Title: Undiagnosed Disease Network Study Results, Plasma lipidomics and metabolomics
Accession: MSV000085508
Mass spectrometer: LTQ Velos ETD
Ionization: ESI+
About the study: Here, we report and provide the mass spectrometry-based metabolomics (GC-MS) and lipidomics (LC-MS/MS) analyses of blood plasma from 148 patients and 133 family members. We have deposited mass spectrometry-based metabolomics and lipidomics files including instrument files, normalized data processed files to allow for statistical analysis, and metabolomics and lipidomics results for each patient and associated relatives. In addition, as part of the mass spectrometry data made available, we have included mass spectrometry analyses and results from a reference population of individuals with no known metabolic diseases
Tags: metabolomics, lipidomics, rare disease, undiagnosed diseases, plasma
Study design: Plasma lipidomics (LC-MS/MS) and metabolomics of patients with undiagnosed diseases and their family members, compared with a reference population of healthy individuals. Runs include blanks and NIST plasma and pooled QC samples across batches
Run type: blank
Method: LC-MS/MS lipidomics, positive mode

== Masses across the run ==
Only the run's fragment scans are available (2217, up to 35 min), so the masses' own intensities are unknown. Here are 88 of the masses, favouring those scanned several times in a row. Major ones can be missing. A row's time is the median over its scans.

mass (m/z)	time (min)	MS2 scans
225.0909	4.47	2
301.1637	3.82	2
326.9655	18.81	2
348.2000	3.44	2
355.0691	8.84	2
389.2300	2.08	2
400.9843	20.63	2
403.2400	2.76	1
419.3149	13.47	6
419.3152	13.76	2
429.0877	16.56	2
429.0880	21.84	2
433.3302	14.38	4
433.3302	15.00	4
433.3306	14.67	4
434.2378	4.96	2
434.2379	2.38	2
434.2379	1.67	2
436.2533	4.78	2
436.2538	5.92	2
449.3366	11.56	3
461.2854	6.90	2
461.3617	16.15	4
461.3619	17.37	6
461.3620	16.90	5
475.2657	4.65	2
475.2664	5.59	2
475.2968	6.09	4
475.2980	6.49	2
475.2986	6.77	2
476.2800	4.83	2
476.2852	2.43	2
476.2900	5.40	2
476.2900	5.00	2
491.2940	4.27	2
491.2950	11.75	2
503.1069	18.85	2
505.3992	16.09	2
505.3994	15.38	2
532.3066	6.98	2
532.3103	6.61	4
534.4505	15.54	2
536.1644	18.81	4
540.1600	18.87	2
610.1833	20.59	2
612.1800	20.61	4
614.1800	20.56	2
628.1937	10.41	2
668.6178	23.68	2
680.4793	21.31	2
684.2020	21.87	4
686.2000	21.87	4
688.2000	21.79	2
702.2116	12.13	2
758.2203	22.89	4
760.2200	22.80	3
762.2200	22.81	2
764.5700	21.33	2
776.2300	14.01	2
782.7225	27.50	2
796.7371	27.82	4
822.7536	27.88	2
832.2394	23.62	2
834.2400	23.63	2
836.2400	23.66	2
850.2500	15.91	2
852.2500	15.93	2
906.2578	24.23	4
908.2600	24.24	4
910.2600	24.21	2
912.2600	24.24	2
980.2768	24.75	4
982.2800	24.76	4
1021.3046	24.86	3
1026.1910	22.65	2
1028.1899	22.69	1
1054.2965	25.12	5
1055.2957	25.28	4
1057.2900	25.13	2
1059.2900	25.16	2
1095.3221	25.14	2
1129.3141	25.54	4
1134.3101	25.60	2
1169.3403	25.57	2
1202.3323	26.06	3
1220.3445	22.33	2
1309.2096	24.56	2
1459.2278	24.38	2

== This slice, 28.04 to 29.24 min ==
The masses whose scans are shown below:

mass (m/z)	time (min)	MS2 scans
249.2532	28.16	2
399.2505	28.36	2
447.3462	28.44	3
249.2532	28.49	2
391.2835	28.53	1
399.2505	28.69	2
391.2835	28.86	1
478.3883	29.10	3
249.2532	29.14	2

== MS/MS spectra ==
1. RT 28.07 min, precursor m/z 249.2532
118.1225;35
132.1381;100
By mass alone: 132.1381 C7H18NO+, 118.1225 C6H16NO+.

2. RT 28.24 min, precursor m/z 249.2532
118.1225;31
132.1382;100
By mass alone: 132.1382 C7H18NO+, 118.1225 C6H16NO+.

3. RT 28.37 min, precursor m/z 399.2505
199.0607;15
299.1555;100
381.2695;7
The ion is C18H40O7P+. This scan alone may not settle the call. Some main peaks are unassigned, so the spectrum may be mixed.

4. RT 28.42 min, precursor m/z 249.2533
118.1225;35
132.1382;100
By mass alone: 132.1382 C7H18NO+, 118.1225 C6H16NO+.

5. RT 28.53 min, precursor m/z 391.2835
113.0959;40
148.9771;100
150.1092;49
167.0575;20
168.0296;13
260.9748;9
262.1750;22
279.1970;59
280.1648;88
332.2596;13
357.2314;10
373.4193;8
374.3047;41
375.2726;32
Ion formula probably C24H39O4+. This scan alone may not settle the call.

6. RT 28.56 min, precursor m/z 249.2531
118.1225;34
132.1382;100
By mass alone: 132.1382 C7H18NO+, 118.1225 C6H16NO+.

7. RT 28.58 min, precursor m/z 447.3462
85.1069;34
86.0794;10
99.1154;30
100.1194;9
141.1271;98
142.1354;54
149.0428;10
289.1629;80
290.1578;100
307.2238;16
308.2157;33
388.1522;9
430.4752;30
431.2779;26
Ion formula probably C28H47O4+. Some main peaks are unassigned, so the spectrum may be mixed.

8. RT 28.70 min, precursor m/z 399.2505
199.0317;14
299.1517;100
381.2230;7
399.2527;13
The ion is C18H40O7P+. This scan alone may not settle the call. Some main peaks are unassigned, so the spectrum may be mixed.

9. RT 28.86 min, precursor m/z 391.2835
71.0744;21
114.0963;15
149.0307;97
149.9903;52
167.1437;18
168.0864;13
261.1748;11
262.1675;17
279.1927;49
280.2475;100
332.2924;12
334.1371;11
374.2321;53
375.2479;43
Ion formula probably C24H39O4+. This scan alone may not settle the call. Some main peaks are unassigned, so the spectrum may be mixed.

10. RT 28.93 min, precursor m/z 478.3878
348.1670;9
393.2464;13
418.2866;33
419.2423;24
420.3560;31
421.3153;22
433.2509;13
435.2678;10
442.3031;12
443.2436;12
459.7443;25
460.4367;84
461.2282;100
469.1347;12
Ion formula probably C29H52NO4+. This scan alone may not settle the call.

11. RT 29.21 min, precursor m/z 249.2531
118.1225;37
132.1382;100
By mass alone: 132.1382 C7H18NO+, 118.1225 C6H16NO+.

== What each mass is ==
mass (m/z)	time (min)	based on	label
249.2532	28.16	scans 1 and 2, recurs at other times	no label (perhaps background, or a peak's tail)
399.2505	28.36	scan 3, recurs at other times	probably C18H40O7P+ (the spectrum may be mixed) (perhaps background, or a peak's tail)
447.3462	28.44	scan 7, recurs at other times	tentatively C28H47O4+ (the spectrum may be mixed) (perhaps background, or a peak's tail)
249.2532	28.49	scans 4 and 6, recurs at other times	no label (perhaps background, or a peak's tail)
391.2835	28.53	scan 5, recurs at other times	tentatively C24H39O4+ (perhaps background, or a peak's tail)
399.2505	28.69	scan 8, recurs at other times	probably C18H40O7P+ (the spectrum may be mixed) (perhaps background, or a peak's tail)
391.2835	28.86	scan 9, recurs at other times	tentatively C24H39O4+ (the spectrum may be mixed) (perhaps background, or a peak's tail)
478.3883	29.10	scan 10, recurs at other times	tentatively C29H52NO4+ (perhaps background, or a peak's tail)
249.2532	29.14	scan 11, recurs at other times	no label (perhaps background, or a peak's tail)